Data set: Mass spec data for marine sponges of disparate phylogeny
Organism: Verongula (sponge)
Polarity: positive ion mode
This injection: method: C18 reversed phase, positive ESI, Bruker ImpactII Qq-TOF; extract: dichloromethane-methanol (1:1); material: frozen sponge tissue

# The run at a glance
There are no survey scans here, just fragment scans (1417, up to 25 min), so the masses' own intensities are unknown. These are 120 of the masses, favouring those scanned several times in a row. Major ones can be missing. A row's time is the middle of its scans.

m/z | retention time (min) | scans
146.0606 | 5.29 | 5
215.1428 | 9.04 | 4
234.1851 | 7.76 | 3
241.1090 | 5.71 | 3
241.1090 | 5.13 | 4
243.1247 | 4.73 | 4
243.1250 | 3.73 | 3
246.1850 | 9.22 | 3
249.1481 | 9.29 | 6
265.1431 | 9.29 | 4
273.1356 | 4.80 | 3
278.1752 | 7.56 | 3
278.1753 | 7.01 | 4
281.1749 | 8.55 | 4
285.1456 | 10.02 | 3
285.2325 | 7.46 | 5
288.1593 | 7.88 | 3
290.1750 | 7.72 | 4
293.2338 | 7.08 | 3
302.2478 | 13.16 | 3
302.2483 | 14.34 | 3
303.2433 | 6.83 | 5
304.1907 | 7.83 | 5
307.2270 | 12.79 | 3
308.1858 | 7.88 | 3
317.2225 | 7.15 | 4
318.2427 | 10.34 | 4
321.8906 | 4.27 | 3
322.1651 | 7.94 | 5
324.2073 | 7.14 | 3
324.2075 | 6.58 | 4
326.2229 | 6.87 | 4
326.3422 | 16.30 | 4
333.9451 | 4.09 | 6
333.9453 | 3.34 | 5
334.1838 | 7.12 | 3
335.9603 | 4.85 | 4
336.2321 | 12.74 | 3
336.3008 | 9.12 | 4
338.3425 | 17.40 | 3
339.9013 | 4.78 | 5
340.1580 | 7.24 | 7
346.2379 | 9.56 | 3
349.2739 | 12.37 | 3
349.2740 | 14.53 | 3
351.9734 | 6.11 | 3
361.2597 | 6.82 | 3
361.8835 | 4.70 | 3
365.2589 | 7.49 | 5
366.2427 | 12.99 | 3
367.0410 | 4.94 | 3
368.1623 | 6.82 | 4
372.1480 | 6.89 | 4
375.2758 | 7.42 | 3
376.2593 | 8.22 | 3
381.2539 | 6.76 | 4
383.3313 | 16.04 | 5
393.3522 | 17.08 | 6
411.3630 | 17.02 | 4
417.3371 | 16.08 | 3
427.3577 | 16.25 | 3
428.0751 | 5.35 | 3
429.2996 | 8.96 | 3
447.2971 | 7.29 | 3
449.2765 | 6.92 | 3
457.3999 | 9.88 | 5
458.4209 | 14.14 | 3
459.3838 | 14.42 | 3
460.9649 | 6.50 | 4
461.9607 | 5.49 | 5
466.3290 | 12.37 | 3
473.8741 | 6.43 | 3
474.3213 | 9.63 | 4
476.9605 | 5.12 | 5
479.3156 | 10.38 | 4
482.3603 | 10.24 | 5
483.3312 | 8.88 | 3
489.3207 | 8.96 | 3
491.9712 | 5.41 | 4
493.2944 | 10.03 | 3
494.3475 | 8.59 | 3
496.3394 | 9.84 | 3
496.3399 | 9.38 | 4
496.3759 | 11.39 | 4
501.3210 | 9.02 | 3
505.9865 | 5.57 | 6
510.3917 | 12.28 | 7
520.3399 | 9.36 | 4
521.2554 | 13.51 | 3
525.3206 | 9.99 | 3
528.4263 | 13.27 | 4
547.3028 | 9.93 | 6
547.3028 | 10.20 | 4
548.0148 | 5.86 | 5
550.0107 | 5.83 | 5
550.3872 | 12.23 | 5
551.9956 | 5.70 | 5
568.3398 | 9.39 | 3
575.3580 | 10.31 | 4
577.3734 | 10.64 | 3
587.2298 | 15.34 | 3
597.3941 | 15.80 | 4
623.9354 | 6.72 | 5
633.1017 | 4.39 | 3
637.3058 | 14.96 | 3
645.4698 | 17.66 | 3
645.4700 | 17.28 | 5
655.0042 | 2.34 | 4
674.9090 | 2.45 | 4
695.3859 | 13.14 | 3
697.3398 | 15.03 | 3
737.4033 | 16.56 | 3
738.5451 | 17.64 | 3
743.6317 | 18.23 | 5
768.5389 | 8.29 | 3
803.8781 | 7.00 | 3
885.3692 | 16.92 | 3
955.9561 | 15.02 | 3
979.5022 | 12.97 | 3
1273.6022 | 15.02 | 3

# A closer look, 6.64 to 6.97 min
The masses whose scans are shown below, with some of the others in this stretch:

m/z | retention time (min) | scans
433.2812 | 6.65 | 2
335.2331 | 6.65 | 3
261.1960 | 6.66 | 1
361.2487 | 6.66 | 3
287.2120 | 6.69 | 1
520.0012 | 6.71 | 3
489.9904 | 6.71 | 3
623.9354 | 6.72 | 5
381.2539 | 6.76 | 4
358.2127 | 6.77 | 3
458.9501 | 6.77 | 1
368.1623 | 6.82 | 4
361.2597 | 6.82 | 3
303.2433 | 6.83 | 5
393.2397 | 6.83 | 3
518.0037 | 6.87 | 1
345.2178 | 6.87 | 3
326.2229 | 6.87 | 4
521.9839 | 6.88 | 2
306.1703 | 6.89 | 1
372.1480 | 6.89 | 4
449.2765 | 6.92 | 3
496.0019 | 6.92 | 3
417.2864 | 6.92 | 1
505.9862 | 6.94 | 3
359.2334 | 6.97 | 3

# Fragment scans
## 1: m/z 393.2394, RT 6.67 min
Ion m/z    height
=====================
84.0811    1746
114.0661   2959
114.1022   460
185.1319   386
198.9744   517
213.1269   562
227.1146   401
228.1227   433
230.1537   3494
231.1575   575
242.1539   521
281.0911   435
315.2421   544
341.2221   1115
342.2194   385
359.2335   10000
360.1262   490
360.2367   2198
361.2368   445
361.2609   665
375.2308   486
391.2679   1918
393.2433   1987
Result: Fragments with one fitting formula: 114.0661 C4H8N3O+, 84.0811 C5H10N+. Tentative formulas, best first: C21H33N2O5+ 0.14. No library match.

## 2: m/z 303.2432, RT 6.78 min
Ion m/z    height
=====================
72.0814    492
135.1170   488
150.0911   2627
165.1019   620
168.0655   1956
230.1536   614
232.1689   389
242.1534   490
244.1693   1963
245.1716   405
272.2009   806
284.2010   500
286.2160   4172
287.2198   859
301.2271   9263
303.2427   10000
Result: Likely formula C19H30N2O ([M+H]+, ion C19H31N2O+).

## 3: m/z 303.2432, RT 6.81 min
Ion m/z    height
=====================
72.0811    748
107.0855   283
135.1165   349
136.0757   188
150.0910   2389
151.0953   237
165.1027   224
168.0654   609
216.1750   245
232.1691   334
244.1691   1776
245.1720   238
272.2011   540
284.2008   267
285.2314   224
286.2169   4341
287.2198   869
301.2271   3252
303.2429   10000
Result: Likely formula C19H30N2O ([M+H]+, ion C19H31N2O+). Confidence 0.81.
Annotated peaks: 303.2429: C19H31N2O+ precursor | 286.2169: C19H28NO+ (NH3 lost) | 285.2314: C19H29N2+ (H2O lost) | 272.2011: C18H26NO+ (CH5N lost) | 244.1691: C16H22NO+ (C3H9N lost) | 232.1691: C15H22NO+ (C4H9N lost) | 216.1750: C15H22N+ (C4H9NO lost) | 165.1027: C9H13N2O+ | 150.0910: C9H12NO+ | 136.0757: C8H10NO+ | 135.1165: C10H15+ | 107.0855: C8H11+ | 72.0811: C4H10N+

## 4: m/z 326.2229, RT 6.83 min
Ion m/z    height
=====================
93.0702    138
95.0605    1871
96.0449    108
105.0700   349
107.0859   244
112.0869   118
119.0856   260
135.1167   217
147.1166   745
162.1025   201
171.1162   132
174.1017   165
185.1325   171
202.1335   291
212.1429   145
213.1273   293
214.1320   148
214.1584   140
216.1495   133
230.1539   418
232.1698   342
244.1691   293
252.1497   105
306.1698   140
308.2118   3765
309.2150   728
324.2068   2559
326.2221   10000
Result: Best ion formula, uncertain: C20H28N3O+. Confidence 0.81.
Annotated peaks: 326.2221: C20H28N3O+ precursor | 308.2118: C20H26N3+ (H2O lost) | 244.1691: C16H22NO+ (C4H6N2 lost) | 232.1698: C15H22NO+ (C5H6N2 lost) | 230.1539: C15H20NO+ (C5H8N2 lost) | 213.1273: C15H17O+ | 202.1335: C12H16N3+ | 185.1325: C14H17+ | 174.1017: C10H12N3+ | 162.1025: C9H12N3+ | 147.1166: C11H15+ | 135.1167: C10H15+ | 119.0856: C9H11+ | 107.0859: C8H11+ | 105.0700: C8H9+ | 95.0605: C5H7N2+

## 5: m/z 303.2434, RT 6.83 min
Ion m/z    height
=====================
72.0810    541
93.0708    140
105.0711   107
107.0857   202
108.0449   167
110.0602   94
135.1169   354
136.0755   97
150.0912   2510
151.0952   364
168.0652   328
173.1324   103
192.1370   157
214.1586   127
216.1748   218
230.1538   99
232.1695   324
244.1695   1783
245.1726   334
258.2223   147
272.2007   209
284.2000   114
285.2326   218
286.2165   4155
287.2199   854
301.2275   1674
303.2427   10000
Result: Likely formula C19H30N2O ([M+H]+, ion C19H31N2O+). Confidence 0.80.
Annotated peaks: 303.2427: C19H31N2O+ precursor | 286.2165: C19H28NO+ (NH3 lost) | 285.2326: C19H29N2+ (H2O lost) | 272.2007: C18H26NO+ (CH5N lost) | 244.1695: C16H22NO+ (C3H9N lost) | 232.1695: C15H22NO+ (C4H9N lost) | 216.1748: C15H22N+ (C4H9NO lost) | 150.0912: C9H12NO+ | 135.1169: C10H15+ | 108.0449: C6H6NO+ | 107.0857: C8H11+ | 72.0810: C4H10N+

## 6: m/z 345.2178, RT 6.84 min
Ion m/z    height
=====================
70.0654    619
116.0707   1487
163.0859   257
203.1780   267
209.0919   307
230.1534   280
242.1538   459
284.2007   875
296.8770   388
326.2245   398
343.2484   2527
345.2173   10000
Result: Fragments with one fitting formula: 116.0707 C5H10NO2+, 70.0654 C4H8N+. No formula scored well. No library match.

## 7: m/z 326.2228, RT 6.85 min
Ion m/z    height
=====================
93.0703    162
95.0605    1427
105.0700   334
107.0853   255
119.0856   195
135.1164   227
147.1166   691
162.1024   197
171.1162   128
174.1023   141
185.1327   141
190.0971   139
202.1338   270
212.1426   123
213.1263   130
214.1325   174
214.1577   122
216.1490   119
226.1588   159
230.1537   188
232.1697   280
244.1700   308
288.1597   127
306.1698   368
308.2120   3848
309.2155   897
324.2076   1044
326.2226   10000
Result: Best ion formula, uncertain: C20H28N3O+. Confidence 0.81.
Annotated peaks: 326.2226: C20H28N3O+ precursor | 308.2120: C20H26N3+ (H2O lost) | 244.1700: C16H22NO+ (C4H6N2 lost) | 232.1697: C15H22NO+ (C5H6N2 lost) | 230.1537: C15H20NO+ (C5H8N2 lost) | 226.1588: C16H20N+ | 202.1338: C12H16N3+ | 162.1024: C9H12N3+ | 147.1166: C11H15+ | 135.1164: C10H15+ | 119.0856: C9H11+ | 107.0853: C8H11+ | 105.0700: C8H9+ | 95.0605: C5H7N2+ | 93.0703: C7H9+

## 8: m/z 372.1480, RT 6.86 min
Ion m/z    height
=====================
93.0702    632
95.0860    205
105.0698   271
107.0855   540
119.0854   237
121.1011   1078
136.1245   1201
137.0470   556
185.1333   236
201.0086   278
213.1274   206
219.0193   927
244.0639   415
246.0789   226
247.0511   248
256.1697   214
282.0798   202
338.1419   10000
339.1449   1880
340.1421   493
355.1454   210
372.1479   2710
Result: Fragments with one fitting formula: 121.1011 C9H13+, 107.0855 C8H11+, 93.0702 C7H9+. Tentative formulas, best first: C17H26NO6S+ 0.25. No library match.

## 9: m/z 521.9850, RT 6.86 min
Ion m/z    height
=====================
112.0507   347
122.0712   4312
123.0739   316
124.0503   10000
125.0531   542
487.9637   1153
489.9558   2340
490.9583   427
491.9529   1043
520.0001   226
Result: Fragments with one fitting formula: 124.0503 C5H6N3O+, 122.0712 C6H8N3+. No formula scored well. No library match.

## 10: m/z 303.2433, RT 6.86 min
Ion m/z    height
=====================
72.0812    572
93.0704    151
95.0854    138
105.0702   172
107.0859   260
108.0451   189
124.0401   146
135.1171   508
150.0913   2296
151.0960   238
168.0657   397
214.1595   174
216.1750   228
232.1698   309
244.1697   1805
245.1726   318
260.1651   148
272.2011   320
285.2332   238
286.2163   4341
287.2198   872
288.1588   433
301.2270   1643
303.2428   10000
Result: Likely formula C19H30N2O ([M+H]+, ion C19H31N2O+). Confidence 0.81.
Annotated peaks: 303.2428: C19H31N2O+ precursor | 286.2163: C19H28NO+ (NH3 lost) | 285.2332: C19H29N2+ (H2O lost) | 272.2011: C18H26NO+ (CH5N lost) | 244.1697: C16H22NO+ (C3H9N lost) | 232.1698: C15H22NO+ (C4H9N lost) | 216.1750: C15H22N+ (C4H9NO lost) | 214.1595: C15H20N+ (C4H11NO lost) | 150.0913: C9H12NO+ | 135.1171: C10H15+ | 108.0451: C6H6NO+ | 107.0859: C8H11+ | 72.0812: C4H10N+

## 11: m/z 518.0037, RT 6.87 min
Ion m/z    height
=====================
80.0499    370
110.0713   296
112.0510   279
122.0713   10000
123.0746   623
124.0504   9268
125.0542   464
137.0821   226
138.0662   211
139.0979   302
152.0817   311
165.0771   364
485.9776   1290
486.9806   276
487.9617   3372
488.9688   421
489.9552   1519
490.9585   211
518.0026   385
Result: Best ion formula, uncertain: C17H22Br2N5O4+. Confidence 0.59.
Annotated peaks: 518.0026: C17H22Br2N5O4+ precursor | 485.9776: C16H18Br2N5O3+ (CH4O lost) | 124.0504: C5H6N3O+ | 122.0713: C6H8N3+

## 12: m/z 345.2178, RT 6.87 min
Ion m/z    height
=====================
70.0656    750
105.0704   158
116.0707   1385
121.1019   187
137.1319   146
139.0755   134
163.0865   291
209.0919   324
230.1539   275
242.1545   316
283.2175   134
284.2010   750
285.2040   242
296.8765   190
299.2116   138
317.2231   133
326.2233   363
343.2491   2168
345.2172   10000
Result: Fragments with one fitting formula: 139.0755 C8H11O2+, 137.1319 C10H17+, 116.0707 C5H10NO2+, 105.0704 C8H9+, 70.0656 C4H8N+. No formula scored well. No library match.

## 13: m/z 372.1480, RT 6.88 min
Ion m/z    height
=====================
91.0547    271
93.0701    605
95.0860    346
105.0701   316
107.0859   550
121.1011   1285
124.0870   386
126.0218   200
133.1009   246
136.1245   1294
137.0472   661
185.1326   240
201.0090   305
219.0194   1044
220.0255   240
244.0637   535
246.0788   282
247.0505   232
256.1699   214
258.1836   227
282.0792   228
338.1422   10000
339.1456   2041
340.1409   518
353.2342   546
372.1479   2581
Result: Fragments with one fitting formula: 121.1011 C9H13+, 107.0859 C8H11+, 93.0701 C7H9+. Tentative formulas, best first: C17H26NO6S+ 0.26. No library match.

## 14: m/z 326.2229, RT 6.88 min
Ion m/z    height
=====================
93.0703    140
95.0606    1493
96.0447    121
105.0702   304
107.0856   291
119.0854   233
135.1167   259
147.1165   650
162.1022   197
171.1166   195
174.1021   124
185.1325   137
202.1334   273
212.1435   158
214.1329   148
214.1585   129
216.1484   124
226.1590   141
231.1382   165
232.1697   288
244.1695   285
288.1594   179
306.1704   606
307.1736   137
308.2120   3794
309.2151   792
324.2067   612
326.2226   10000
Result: Best ion formula, uncertain: C20H28N3O+. Confidence 0.81.
Annotated peaks: 326.2226: C20H28N3O+ precursor | 308.2120: C20H26N3+ (H2O lost) | 244.1695: C16H22NO+ (C4H6N2 lost) | 232.1697: C15H22NO+ (C5H6N2 lost) | 212.1435: C15H18N+ | 202.1334: C12H16N3+ | 171.1166: C13H15+ | 162.1022: C9H12N3+ | 147.1165: C11H15+ | 135.1167: C10H15+ | 119.0854: C9H11+ | 107.0856: C8H11+ | 105.0702: C8H9+ | 95.0606: C5H7N2+

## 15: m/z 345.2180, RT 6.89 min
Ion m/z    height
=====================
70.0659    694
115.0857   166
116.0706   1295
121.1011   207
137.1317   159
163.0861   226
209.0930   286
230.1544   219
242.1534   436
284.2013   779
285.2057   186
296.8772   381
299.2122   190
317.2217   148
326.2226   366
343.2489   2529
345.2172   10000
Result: Fragments with one fitting formula: 121.1011 C9H13+, 116.0706 C5H10NO2+. No formula scored well. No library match.

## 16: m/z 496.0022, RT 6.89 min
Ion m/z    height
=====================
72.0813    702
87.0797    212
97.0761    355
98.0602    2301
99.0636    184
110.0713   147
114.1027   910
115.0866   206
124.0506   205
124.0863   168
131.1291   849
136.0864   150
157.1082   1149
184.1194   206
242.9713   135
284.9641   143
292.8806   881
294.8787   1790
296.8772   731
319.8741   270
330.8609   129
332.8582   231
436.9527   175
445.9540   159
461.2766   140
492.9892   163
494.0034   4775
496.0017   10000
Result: Fragments with one fitting formula: 157.1082 C6H13N4O+, 131.1291 C5H15N4+, 114.1027 C5H12N3+, 98.0602 C5H8NO+, 97.0761 C5H9N2+. No formula scored well. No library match.

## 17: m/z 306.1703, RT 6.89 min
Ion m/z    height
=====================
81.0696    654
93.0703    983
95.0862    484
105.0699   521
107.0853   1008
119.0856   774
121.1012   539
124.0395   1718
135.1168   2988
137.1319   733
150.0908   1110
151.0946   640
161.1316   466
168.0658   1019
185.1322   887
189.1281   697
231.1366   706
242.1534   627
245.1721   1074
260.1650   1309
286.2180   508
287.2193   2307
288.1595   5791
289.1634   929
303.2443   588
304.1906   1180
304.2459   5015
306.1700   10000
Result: Likely formula C17H23NO4 ([M+H]+, ion C17H24NO4+). Confidence 0.77.
Structure candidates for C17H23NO4 [M+H]+, most likely first: CC1=CC2CC3(O)C(=CC(=O)N3CC(=O)O)C(C)(C)C2CC1 (21%) | other (79%)
Annotated peaks: 306.1700: C17H24NO4+ precursor | 288.1595: C17H22NO3+ (H2O lost) | 260.1650: C16H22NO2+ (CH2O2 lost) | 242.1534: C16H20NO+ (CH2O2 + H2O lost) | 189.1281: C13H17O+ | 185.1322: C14H17+ | 168.0658: C8H10NO3+ | 161.1316: C12H17+ | 150.0908: C9H12NO+ | 137.1319: C10H17+ | 135.1168: C10H15+ | 124.0395: C6H6NO2+ | 121.1012: C9H13+ | 119.0856: C9H11+ | 107.0853: C8H11+ | 105.0699: C8H9+ | 95.0862: C7H11+ | 93.0703: C7H9+ | 81.0696: C6H9+

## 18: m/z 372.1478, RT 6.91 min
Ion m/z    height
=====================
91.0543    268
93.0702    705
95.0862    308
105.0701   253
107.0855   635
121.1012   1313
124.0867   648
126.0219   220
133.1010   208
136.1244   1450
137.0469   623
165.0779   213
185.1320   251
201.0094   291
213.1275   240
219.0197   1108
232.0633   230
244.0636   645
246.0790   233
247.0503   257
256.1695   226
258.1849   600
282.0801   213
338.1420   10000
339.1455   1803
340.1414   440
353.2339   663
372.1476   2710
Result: Fragments with one fitting formula: 124.0867 C6H10N3+, 121.1012 C9H13+, 107.0855 C8H11+, 93.0702 C7H9+. Tentative formulas, best first: C20H23ClN3O2+ 0.47; C17H26NO6S+ 0.12. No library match.

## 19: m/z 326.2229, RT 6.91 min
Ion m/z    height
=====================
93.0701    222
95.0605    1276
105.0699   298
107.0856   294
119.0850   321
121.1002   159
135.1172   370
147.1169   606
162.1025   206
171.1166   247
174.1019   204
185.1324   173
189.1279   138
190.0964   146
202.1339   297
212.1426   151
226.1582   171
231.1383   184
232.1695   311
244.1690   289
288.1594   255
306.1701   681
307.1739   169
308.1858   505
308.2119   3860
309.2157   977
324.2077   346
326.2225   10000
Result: Best ion formula, uncertain: C20H28N3O+. Confidence 0.81.
Annotated peaks: 326.2225: C20H28N3O+ precursor | 308.2119: C20H26N3+ (H2O lost) | 244.1690: C16H22NO+ (C4H6N2 lost) | 232.1695: C15H22NO+ (C5H6N2 lost) | 226.1582: C16H20N+ | 202.1339: C12H16N3+ | 185.1324: C14H17+ | 174.1019: C10H12N3+ | 171.1166: C13H15+ | 162.1025: C9H12N3+ | 147.1169: C11H15+ | 135.1172: C10H15+ | 121.1002: C9H13+ | 119.0850: C9H11+ | 107.0856: C8H11+ | 105.0699: C8H9+ | 95.0605: C5H7N2+ | 93.0701: C7H9+

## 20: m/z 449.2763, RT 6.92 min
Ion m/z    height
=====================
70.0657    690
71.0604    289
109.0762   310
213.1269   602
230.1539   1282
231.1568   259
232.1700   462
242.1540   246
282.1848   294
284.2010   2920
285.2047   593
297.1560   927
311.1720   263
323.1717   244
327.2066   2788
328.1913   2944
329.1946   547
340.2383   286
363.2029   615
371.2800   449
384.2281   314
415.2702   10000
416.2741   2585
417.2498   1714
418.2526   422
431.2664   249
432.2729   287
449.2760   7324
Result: Neutral losses: CH4O to 417.2498. Tentative formulas, best first: C23H37N4O5+ 0.58. If right, neutral C23H36N4O5, [M+H]+. If C23H37N4O5+: peaks explained: 417.2498 C22H33N4O4+, 371.2800 C22H35N4O+, 363.2029 C18H27N4O4+, 328.1913 C20H26NO3+, 327.2066 C20H27N2O2+, 297.1560 C13H21N4O4+, 284.2010 C19H26NO+, 232.1700 C15H22NO+, 230.1539 C15H20NO+, 213.1269 C15H17O+, 70.0657 C4H8N+. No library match.

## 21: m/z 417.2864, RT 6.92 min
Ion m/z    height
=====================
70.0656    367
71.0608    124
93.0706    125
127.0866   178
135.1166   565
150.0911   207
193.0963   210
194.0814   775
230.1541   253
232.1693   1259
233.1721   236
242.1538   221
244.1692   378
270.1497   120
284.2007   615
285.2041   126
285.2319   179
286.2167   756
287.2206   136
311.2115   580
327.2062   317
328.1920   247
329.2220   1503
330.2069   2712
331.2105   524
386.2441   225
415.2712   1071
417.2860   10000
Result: Best ion formula, uncertain: C23H37N4O3+. Confidence 0.70.
Annotated peaks: 417.2860: C23H37N4O3+ precursor | 386.2441: C22H32N3O3+ (CH5N lost) | 330.2069: C20H28NO3+ (C3H9N3 lost) | 329.2220: C20H29N2O2+ (C3H8N2O lost) | 327.2062: C20H27N2O2+ (C3H10N2O lost) | 311.2115: C20H27N2O+ | 286.2167: C19H28NO+ | 285.2319: C19H29N2+ | 284.2007: C19H26NO+ | 270.1497: C17H20NO2+ | 244.1692: C16H22NO+ | 242.1538: C16H20NO+ | 232.1693: C15H22NO+ | 230.1541: C15H20NO+ | 194.0814: C10H12NO3+ | 193.0963: C10H13N2O2+ | 150.0911: C9H12NO+ | 135.1166: C10H15+ | 127.0866: C6H11N2O+ | 93.0706: C7H9+ | 71.0608: C3H7N2+ | 70.0656: C4H8N+

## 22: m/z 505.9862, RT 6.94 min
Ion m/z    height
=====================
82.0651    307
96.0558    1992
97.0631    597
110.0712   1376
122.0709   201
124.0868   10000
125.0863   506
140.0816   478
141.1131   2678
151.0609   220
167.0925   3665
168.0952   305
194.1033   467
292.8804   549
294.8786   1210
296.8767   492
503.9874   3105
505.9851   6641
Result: Fragments with one fitting formula: 167.0925 C7H11N4O+, 141.1131 C6H13N4+, 124.0868 C6H10N3+, 110.0712 C5H8N3+, 96.0558 C4H6N3+. No formula scored well. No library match.

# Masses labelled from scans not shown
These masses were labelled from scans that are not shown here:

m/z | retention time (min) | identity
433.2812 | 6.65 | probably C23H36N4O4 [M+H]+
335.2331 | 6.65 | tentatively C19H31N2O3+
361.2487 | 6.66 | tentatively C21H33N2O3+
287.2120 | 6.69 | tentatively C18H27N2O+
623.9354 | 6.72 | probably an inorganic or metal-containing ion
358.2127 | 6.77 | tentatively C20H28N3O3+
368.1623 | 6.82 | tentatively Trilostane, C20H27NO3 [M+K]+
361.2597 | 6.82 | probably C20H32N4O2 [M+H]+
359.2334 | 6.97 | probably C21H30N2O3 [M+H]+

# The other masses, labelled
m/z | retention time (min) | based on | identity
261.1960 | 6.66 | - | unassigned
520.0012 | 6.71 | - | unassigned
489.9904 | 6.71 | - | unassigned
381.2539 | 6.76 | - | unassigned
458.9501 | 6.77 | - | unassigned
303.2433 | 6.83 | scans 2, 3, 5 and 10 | probably C19H30N2O [M+H]+
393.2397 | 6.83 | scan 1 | unassigned
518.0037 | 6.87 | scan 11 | tentatively C17H22Br2N5O4+
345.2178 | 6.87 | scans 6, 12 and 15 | unassigned
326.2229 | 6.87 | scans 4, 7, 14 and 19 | tentatively C20H28N3O+
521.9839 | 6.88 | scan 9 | unassigned
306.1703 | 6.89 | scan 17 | probably C17H23NO4 [M+H]+
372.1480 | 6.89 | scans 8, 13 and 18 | unassigned
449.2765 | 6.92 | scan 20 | unassigned
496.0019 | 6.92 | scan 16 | unassigned
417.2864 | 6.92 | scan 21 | tentatively C23H37N4O3+
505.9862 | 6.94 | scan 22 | unassigned